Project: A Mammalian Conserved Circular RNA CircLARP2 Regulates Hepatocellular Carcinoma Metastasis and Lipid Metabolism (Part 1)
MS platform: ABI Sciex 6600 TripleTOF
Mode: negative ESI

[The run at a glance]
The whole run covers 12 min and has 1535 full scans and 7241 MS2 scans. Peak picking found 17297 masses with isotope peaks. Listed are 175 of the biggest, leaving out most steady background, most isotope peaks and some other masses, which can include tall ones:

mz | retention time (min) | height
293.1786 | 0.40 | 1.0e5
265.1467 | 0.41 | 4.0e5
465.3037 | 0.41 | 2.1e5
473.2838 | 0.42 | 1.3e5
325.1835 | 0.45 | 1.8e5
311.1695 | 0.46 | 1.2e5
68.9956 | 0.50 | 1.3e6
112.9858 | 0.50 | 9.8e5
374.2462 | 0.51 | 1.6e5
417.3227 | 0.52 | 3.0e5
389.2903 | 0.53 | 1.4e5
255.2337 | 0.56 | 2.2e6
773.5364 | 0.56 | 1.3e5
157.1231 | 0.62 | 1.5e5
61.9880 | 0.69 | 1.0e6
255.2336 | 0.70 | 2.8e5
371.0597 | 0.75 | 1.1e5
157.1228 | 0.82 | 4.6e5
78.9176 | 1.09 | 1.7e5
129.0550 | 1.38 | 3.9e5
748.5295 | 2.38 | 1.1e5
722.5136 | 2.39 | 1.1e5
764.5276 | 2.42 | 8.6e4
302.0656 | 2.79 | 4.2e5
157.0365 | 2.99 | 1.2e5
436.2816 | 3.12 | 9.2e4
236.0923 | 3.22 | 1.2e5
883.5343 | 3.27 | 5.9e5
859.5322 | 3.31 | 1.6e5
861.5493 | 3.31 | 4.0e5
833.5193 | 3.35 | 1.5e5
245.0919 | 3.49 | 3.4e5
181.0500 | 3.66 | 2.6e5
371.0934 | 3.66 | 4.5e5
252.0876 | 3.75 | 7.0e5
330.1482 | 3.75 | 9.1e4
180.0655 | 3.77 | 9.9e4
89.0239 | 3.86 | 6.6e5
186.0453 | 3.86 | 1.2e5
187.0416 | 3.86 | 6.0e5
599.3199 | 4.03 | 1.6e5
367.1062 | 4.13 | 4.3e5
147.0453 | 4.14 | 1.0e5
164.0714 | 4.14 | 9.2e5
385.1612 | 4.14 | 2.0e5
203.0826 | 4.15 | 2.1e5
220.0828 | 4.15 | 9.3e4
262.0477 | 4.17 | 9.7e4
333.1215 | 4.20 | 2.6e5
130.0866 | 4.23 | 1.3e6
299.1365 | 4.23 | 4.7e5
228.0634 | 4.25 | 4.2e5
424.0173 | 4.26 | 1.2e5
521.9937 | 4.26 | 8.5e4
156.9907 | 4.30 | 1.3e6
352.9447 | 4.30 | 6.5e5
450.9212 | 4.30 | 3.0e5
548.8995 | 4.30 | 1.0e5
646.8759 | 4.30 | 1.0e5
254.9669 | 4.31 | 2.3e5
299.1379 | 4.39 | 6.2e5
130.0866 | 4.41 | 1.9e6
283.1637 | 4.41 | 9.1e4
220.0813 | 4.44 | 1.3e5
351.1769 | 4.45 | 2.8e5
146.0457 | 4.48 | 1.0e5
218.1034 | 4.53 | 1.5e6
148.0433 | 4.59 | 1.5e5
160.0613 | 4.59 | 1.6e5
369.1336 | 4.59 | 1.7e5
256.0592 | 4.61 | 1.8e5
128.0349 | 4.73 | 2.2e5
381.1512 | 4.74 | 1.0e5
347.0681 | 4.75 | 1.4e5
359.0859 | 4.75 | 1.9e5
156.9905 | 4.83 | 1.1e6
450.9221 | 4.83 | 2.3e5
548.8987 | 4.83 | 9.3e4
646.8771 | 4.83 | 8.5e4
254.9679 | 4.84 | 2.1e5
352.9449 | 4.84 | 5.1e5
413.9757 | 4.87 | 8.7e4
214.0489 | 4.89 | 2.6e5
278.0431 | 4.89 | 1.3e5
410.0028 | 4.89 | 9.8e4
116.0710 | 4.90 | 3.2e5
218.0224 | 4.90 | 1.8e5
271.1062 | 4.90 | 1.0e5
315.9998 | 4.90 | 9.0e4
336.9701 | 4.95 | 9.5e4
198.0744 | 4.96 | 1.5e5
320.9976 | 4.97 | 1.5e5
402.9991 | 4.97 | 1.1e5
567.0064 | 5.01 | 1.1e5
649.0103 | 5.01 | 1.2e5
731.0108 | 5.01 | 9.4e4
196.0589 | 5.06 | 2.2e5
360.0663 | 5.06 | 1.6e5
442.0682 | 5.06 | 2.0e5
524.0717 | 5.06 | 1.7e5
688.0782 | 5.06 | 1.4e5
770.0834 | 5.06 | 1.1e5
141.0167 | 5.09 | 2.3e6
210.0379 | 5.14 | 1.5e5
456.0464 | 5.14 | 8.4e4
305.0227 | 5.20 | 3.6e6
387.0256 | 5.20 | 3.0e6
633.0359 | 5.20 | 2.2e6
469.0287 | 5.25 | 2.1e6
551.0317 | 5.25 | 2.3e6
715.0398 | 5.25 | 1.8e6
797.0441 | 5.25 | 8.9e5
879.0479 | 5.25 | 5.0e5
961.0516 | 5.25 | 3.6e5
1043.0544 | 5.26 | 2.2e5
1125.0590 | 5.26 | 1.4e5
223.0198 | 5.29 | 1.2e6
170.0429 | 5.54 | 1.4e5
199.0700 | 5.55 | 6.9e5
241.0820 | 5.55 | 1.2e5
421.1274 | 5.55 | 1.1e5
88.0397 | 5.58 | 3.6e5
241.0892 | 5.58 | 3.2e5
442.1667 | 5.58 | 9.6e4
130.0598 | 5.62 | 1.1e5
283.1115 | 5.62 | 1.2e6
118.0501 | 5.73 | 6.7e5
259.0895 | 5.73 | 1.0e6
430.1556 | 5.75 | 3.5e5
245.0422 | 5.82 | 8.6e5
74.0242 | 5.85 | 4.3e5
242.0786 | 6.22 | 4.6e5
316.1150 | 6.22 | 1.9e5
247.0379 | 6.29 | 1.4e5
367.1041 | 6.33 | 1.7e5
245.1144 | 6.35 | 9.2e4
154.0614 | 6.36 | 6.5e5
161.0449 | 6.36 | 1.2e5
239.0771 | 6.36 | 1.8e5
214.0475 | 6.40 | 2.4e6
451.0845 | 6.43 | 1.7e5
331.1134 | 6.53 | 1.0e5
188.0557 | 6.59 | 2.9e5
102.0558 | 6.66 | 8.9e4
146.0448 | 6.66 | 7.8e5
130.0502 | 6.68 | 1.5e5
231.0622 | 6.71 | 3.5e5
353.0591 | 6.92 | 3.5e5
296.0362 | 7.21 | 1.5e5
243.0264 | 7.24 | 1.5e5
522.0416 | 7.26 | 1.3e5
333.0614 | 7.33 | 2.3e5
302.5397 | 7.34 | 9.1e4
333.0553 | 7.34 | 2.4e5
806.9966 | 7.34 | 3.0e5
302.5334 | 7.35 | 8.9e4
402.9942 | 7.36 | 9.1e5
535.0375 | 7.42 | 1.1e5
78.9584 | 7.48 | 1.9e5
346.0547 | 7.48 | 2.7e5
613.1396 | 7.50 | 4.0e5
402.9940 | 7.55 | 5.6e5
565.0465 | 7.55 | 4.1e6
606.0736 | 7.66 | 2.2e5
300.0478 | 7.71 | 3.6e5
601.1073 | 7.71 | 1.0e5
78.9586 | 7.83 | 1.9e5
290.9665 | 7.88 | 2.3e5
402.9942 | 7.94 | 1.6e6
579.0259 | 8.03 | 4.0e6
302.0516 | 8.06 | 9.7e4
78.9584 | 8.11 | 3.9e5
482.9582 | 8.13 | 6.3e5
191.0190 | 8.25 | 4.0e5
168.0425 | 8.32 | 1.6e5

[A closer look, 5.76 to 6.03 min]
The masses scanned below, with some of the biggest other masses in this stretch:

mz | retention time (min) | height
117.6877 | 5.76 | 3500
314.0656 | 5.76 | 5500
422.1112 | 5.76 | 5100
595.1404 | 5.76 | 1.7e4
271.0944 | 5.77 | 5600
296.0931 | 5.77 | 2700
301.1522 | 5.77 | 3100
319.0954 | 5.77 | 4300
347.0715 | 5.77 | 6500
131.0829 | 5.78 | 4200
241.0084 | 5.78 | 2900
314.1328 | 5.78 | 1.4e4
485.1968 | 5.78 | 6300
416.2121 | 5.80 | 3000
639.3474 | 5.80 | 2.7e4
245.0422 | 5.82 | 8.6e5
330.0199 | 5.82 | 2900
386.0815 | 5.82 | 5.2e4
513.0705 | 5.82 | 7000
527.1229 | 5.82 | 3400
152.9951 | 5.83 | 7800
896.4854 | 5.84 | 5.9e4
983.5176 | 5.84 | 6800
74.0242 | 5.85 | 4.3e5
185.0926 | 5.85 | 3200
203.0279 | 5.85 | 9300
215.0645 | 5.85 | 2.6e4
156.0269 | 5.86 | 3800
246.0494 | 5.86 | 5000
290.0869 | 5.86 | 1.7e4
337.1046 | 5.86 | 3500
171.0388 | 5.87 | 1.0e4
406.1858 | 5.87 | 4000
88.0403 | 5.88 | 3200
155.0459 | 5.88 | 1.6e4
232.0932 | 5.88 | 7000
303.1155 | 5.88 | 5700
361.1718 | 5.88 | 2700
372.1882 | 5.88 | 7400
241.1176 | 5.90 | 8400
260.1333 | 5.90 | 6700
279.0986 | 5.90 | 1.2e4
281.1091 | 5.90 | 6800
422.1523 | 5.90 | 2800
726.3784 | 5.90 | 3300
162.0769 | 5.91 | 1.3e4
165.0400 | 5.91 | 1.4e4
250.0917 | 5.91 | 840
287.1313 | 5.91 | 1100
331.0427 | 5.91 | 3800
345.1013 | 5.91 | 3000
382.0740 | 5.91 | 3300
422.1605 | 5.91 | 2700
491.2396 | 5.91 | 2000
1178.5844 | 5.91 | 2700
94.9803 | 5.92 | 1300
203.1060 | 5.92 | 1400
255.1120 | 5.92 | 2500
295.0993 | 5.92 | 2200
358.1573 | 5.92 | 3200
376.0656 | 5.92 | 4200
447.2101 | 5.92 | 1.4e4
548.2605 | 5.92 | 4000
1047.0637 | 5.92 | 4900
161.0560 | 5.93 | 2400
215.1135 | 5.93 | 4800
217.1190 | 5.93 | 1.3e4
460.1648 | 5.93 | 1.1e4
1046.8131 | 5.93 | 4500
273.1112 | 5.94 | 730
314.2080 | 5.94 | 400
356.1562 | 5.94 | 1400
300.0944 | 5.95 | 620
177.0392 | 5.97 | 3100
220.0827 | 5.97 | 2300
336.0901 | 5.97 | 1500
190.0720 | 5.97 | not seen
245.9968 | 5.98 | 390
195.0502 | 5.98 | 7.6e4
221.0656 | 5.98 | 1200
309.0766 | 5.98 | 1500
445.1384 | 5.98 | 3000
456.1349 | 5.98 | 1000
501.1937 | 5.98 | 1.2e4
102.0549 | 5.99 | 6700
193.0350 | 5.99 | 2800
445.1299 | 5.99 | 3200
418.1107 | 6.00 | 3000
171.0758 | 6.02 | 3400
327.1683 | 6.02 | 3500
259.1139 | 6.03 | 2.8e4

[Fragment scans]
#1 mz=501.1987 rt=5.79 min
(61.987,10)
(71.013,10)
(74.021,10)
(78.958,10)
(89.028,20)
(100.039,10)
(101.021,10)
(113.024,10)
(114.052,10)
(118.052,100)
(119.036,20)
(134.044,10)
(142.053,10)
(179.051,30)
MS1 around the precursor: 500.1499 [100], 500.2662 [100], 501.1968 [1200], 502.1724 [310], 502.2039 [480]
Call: Fragments with one fitting formula: 113.024 C5H5O3-, 71.013 C3H3O2-.

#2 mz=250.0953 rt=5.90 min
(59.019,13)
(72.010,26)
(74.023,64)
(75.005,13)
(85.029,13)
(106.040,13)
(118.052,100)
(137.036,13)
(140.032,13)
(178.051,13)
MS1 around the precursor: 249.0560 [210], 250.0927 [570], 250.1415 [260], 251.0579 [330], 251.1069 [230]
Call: Mass differences fit C5H8O4 to 118.052. Fragments with one fitting formula: 74.023 C2H4NO2-, 72.010 C2H2NO2-. Commonly read as 74.023 (glycinate), though other structures fit.

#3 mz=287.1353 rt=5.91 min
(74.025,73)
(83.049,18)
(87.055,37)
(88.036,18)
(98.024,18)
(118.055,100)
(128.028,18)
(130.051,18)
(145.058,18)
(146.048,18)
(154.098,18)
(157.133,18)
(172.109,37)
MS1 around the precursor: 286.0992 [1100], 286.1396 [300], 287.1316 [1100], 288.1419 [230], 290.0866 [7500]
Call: Fragments with one fitting formula: 130.051 C5H8NO3-, 87.055 C3H7N2O-, 74.025 C2H4NO2-. Commonly read as 74.025 (glycinate), though other structures fit.

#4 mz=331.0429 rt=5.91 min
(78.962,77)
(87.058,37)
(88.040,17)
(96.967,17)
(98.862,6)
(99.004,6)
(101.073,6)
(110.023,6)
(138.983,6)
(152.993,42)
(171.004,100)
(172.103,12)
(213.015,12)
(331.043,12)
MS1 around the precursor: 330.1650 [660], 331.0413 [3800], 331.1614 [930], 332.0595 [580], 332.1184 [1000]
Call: Likely formula C9H17O11P ([M-H]-, ion C9H16O11P-). Some main peaks are unassigned, so the spectrum may be mixed.

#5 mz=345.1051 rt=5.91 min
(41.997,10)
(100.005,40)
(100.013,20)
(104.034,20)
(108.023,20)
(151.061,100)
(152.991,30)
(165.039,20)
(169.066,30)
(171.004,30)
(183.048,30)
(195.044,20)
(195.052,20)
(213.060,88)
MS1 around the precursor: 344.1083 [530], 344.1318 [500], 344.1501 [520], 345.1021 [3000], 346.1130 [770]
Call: Fragments with one fitting formula: 104.034 C3H6NO3-, 100.005 C3H2NO3-.

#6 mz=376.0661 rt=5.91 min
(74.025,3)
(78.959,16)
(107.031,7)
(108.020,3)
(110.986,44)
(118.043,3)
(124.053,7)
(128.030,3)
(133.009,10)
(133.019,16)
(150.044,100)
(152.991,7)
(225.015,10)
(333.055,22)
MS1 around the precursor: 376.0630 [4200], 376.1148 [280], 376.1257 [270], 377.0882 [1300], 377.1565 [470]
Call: Likely formula C11H16N5O8P ([M-H]-, ion C11H15N5O8P-). Confidence 0.94.
Annotated peaks:
78.959 O3P-
Chance of each structure for C11H16N5O8P [M-H]-:
COP(=O)(O)OCC1OC(n2cnc3c(=O)[nH]c(N)nc32)C(O)C1O, p=25%
COP(=O)(O)OC1C(CO)OC(n2cnc3c(=O)[nH]c(N)nc32)C1O, p=6%
something else, p=69%

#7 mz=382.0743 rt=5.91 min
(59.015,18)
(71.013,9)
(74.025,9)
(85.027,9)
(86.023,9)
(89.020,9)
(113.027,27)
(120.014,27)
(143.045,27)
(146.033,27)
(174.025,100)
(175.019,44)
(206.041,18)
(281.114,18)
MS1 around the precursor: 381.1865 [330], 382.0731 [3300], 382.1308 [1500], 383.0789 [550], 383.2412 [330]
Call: Mass differences fit C6H8O6 to 206.041. Fragments with one fitting formula: 143.045 C5H7N2O3-, 74.025 C2H4NO2-, 71.013 C3H3O2-, 59.015 C2H3O2-.

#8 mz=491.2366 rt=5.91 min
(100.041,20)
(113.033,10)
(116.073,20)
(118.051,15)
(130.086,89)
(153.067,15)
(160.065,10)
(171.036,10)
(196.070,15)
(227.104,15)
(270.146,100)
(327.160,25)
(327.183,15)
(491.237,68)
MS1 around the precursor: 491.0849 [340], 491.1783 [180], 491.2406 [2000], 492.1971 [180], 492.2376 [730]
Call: Fragments with one fitting formula: 118.051 C4H8NO3-, 116.073 C5H10NO2-, 100.041 C4H6NO2-. Candidate ion formulas, none certain: C20H35N4O10- 0.10.

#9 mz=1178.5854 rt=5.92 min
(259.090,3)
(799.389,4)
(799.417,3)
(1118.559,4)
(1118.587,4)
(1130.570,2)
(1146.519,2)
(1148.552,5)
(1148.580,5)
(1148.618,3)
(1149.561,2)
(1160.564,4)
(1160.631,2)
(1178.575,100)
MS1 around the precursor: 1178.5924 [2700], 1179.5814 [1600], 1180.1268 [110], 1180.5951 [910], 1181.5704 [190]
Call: Mass differences fit CH2O to 1148.580, C2H4O2 to 1118.559.

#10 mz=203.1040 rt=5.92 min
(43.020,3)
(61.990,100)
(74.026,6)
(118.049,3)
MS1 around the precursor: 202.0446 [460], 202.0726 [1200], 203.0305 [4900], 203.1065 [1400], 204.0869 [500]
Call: The ion is C8H15N2O4-. The spectrum may be mixed.

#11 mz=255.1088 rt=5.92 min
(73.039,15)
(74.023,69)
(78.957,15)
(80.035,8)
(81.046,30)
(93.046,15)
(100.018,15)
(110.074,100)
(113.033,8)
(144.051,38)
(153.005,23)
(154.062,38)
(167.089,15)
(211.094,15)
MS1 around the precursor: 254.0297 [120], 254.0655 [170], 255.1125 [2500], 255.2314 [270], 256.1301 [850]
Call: Likely formula C10H16N4O4 ([M-H]-, ion C10H15N4O4-). Confidence 0.70.
Annotated peaks:
80.035 CH6NO3-
81.046 C4H5N2-
93.046 C5H5N2-
153.005 C4HN4O3-
154.062 C6H8N3O2-
Chance of each structure for C10H16N4O4 [M-H]-:
Thr-His, CC(O)C(N)C(=O)NC(Cc1cnc[nH]1)C(=O)O, p=34%
NCC(O)CC(=O)NC(Cc1cnc[nH]1)C(=O)O (in silico), p=3%
something else, p=63%

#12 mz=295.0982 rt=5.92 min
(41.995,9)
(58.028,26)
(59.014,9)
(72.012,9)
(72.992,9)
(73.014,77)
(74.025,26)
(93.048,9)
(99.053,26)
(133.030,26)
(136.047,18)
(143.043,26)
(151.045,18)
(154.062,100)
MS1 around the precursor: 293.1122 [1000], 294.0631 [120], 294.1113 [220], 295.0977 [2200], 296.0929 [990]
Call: Fragments with one fitting formula: 74.025 C2H4NO2-, 72.992 C2HO3-, 59.014 C2H3O2-. Commonly read as 74.025 (glycinate), though other structures fit.

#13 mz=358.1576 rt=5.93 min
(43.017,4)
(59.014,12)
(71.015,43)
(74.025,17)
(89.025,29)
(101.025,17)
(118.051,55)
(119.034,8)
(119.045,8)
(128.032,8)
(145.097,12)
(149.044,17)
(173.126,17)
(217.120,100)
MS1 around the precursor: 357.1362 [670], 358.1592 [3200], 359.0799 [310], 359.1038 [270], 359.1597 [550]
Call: Fragments with one fitting formula: 145.097 C6H13N2O2-, 118.051 C4H8NO3-, 101.025 C4H5O3-, 74.025 C2H4NO2-, 59.014 C2H3O2-. Commonly read as 74.025 (glycinate), though other structures fit.

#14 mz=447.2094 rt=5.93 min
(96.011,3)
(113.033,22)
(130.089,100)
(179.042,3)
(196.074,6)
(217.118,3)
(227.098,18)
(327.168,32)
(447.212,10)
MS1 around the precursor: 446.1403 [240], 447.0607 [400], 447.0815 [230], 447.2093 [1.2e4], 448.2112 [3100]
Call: Likely formula C18H32N4O9 ([M-H]-, ion C18H31N4O9-). Some main peaks are unassigned, so the spectrum may be mixed.

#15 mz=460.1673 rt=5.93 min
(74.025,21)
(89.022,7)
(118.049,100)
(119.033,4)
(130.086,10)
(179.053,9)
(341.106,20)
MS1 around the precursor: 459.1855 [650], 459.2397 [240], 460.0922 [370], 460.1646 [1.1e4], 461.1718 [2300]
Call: Fragments with one fitting formula: 74.025 C2H4NO2-. Commonly read as 74.025 (glycinate), though other structures fit.

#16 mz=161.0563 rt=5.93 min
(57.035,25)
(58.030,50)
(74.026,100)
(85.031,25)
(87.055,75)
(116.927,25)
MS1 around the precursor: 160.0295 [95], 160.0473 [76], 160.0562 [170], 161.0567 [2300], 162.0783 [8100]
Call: Likely formula C5H10N2O4 ([M-H]-, ion C5H9N2O4-). Confidence 0.89. Class: Carboxylic acids and derivatives.
Annotated peaks:
57.035 C3H5O-
58.030 C2H4NO-
74.026 C2H4NO2- loss of C3H5NO2
87.055 C3H7N2O- loss of C2H2O3
Chance of each structure for C5H10N2O4 [M-H]-:
Serylglycine, NC(CO)C(=O)NCC(=O)O, p=28%
Glycyl-serine, NCC(=O)NC(CO)C(=O)O, p=11%
something else, p=61%

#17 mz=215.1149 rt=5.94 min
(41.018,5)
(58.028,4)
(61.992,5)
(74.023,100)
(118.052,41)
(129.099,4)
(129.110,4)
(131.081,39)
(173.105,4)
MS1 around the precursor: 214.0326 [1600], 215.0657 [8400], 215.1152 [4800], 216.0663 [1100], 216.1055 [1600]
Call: Fragments with one fitting formula: 131.081 C5H11N2O2-, 74.023 C2H4NO2-. Commonly read as 74.023 (glycinate), though other structures fit. Candidate ion formulas, none certain: C8H15N4O3- 0.38. The spectrum may be mixed.

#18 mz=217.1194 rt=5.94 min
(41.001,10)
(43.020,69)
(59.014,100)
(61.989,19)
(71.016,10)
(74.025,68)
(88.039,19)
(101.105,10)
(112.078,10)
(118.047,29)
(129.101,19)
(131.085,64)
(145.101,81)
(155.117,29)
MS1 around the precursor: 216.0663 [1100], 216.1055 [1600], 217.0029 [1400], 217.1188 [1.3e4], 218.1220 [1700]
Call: Ion formula probably C9H17N2O4-. Confidence 0.78. Class: Carboxylic acids and derivatives.
Annotated peaks:
43.020 C2H3O-
59.014 C2H3O2-
74.025 C2H4NO2-
112.078 C6H10NO-

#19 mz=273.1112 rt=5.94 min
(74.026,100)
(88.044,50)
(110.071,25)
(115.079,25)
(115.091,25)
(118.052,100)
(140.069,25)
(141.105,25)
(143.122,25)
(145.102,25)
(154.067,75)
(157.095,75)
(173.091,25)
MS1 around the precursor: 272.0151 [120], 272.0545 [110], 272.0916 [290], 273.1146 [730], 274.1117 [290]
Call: Fragments with one fitting formula: 145.102 C11H13-, 74.026 C2H4NO2-. Commonly read as 74.026 (glycinate), though other structures fit.

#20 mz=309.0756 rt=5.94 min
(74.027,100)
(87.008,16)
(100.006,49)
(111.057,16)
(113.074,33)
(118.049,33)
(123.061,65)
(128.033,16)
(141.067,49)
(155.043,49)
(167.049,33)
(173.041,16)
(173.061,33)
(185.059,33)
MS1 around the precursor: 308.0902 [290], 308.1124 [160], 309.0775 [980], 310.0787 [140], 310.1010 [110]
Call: Fragments with one fitting formula: 111.057 C5H7N2O-, 87.008 C3H3O3-.

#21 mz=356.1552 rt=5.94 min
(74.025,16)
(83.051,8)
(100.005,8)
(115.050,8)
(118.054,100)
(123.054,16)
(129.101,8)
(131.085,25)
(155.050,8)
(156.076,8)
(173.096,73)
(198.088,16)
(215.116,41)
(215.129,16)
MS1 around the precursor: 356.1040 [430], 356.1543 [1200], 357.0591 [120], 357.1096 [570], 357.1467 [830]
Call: Fragments with one fitting formula: 115.050 C4H7N2O2-, 100.005 C3H2NO3-, 83.051 C5H7O-, 74.025 C2H4NO2-. Commonly read as 74.025 (glycinate), though other structures fit.

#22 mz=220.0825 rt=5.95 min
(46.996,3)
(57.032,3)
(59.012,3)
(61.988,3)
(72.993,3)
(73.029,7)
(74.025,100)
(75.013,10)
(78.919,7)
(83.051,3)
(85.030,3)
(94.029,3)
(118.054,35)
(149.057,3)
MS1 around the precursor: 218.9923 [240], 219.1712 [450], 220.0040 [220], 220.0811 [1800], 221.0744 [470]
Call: Likely formula C8H15NO6 ([M-H]-, ion C8H14NO6-). Confidence 0.75.
Annotated peaks:
73.029 C3H5O2-
74.025 C2H4NO2-

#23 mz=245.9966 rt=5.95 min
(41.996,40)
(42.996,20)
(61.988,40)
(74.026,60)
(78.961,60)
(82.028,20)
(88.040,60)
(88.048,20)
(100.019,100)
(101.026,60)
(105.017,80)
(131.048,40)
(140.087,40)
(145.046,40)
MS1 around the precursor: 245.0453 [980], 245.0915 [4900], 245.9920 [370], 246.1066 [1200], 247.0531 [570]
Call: No annotation.

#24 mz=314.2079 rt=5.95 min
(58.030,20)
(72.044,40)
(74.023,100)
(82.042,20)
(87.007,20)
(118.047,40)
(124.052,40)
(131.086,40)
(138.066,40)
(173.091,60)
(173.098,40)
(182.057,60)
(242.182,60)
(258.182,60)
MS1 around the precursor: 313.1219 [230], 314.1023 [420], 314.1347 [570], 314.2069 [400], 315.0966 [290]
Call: Fragments with one fitting formula: 131.086 C10H11-, 74.023 C2H4NO2-, 72.044 C3H6NO-, 58.030 C2H4NO-. Commonly read as 74.023 (glycinate), though other structures fit. The spectrum may be mixed.

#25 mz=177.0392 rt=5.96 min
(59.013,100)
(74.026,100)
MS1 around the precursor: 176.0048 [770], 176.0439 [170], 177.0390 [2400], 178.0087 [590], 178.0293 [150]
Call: Ion formula probably C6H9O6-. Confidence 0.54.
Annotated peaks:
59.013 C2H3O2-

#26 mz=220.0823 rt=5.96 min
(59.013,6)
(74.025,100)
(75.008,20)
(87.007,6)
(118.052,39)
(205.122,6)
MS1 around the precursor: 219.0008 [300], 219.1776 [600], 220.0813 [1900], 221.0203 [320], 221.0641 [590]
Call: Likely formula C8H15NO6 ([M-H]-, ion C8H14NO6-). Confidence 0.74.
Annotated peaks:
59.013 C2H3O2-
74.025 C2H4NO2-
75.008 C2H3O3-

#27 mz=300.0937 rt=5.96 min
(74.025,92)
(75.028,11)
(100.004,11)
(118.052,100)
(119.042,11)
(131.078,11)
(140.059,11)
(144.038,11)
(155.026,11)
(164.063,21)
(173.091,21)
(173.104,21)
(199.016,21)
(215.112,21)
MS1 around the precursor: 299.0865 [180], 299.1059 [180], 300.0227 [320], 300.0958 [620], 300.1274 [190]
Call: Fragments with one fitting formula: 100.004 C3H2NO3-, 74.025 C2H4NO2-. Commonly read as 74.025 (glycinate), though other structures fit.

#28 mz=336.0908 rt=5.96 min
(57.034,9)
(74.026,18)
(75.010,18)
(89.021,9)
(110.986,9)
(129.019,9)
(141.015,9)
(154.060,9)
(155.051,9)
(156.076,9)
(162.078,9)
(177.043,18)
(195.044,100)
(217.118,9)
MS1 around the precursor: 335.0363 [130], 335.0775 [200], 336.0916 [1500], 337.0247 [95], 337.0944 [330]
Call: Ion formula probably C10H17F3NO8-. Another ion of the same compound would help confirm this. Some main peaks are unassigned, so the spectrum may be mixed.

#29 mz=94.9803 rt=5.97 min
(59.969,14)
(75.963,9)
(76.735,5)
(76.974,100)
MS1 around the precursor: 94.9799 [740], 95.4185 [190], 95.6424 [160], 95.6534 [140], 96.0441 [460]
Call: Ion formula probably CH3O3S-. A better scan would help confirm this. Some main peaks are unassigned, so the spectrum may be mixed. The spectrum may be mixed.

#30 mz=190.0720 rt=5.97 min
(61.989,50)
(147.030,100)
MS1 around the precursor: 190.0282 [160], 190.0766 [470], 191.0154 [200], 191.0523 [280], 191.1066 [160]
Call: Ion formula probably C7H12NO5-. A better scan would help confirm this. Confidence 0.82.
Annotated peaks:
147.030 C5H7O5- loss of C2H5N

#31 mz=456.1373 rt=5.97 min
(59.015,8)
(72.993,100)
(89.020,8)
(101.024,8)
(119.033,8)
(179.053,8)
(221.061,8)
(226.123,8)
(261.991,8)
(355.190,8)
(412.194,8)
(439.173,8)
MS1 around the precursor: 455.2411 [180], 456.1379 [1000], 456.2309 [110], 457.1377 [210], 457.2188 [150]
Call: Fragments with one fitting formula: 72.993 C2HO3-, 59.015 C2H3O2-.

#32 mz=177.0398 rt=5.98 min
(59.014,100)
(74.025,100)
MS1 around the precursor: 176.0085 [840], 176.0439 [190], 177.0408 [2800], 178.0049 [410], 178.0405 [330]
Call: Ion formula probably C6H9O6-. Confidence 0.54.
Annotated peaks:
59.014 C2H3O2-

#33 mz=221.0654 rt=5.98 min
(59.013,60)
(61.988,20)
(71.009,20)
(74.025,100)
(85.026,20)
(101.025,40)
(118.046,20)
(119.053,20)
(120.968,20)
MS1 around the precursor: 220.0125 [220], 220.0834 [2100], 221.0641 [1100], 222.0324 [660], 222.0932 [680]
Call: Ion formula probably C8H13O7-. A better scan would help confirm this. Some main peaks are unassigned, so the spectrum may be mixed.

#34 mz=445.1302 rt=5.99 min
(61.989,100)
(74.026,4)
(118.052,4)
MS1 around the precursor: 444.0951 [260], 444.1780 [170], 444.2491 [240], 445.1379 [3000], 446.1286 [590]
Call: Candidate ion formulas, none certain: C18H25N2O9S- 0.11.

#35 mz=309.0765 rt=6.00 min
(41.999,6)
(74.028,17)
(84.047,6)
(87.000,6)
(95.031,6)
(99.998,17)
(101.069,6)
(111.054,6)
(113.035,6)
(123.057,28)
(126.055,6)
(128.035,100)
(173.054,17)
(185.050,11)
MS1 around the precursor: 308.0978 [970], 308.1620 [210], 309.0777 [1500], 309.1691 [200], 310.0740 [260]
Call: Fragments with one fitting formula: 128.035 C5H6NO3-, 113.035 C4H5N2O2-.

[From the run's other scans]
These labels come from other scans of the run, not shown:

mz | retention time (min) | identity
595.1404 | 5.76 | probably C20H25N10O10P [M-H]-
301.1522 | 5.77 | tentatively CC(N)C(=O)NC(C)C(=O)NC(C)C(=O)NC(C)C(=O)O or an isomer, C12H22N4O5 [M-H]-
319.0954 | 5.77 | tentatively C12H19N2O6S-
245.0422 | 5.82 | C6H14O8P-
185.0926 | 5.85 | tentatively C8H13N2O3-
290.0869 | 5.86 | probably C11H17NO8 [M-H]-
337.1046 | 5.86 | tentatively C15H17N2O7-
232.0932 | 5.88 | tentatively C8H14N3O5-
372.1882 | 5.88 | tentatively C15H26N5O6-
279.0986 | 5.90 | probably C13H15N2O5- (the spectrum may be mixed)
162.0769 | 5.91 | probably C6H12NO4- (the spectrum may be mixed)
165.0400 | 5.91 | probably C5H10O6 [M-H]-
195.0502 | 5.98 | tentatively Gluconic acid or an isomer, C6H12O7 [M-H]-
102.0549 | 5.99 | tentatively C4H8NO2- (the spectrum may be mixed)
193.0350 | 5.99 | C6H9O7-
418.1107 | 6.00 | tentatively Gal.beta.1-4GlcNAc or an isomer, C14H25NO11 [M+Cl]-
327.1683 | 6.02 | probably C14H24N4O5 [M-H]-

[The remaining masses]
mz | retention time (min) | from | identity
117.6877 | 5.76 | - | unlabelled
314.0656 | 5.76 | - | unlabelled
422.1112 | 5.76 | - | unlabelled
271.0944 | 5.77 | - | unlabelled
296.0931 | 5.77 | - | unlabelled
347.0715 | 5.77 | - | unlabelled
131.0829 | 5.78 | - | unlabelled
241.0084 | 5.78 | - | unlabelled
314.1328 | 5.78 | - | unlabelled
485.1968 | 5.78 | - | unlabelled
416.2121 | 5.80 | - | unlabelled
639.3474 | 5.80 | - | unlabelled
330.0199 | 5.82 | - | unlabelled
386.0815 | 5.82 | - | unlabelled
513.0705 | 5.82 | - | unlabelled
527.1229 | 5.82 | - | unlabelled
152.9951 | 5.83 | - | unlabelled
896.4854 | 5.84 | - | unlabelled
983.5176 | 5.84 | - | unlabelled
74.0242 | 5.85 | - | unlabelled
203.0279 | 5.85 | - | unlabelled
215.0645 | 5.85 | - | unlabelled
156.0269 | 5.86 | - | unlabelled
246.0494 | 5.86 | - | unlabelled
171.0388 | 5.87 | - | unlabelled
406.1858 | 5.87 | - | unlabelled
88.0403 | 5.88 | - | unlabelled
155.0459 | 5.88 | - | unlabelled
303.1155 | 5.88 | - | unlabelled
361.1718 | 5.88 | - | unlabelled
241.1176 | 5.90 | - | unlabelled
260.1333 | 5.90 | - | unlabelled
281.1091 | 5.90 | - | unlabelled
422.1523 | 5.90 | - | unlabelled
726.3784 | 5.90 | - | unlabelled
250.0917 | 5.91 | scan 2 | unlabelled
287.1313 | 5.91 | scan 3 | unlabelled
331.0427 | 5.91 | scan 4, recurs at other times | probably C9H17O11P [M-H]- (the spectrum may be mixed) (perhaps background, or a peak's tail)
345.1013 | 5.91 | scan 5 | unlabelled
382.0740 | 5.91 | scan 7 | unlabelled
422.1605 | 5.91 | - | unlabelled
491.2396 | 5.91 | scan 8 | unlabelled
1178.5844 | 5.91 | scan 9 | unlabelled
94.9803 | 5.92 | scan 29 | tentatively CH3O3S- (the spectrum may be mixed)
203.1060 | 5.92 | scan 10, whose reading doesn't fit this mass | unlabelled
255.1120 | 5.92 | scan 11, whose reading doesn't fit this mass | unlabelled
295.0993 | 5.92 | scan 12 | unlabelled
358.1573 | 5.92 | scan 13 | unlabelled
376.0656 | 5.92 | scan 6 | probably C11H16N5O8P [M-H]-
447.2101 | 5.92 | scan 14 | probably C18H32N4O9 [M-H]- (the spectrum may be mixed)
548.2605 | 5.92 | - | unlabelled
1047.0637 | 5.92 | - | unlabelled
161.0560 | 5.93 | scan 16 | probably C5H10N2O4 [M-H]-
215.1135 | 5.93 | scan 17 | unlabelled
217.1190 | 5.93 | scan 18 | tentatively C9H17N2O4-
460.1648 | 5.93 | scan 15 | unlabelled
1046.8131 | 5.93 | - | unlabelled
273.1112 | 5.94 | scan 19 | unlabelled
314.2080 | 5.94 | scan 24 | unlabelled
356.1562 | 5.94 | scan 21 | unlabelled
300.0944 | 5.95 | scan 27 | unlabelled
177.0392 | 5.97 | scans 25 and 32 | tentatively C6H9O6-
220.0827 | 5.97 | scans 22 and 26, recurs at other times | probably C8H15NO6 [M-H]- (perhaps background, or a peak's tail)
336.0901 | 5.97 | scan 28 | tentatively C10H17F3NO8- (the spectrum may be mixed)
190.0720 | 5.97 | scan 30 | tentatively C7H12NO5- (not in the survey scan, so doubtful)
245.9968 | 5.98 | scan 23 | unlabelled
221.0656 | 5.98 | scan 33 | tentatively C8H13O7- (the spectrum may be mixed)
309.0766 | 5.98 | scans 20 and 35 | unlabelled
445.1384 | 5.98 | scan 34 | unlabelled
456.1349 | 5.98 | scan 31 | unlabelled
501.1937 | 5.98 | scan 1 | unlabelled
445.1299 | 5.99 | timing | probably [M+NO3]- of the molecule that gives 418.1107 (tentatively Gal.beta.1-4GlcNAc or an isomer)
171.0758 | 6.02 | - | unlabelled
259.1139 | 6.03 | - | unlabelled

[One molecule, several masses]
- At 6.00 min, 2 masses probably come from one molecule, tentatively Gal.beta.1-4GlcNAc or an isomer (C14H25NO11): 418.1107 [M+Cl]- and 445.1299 [M+NO3]-.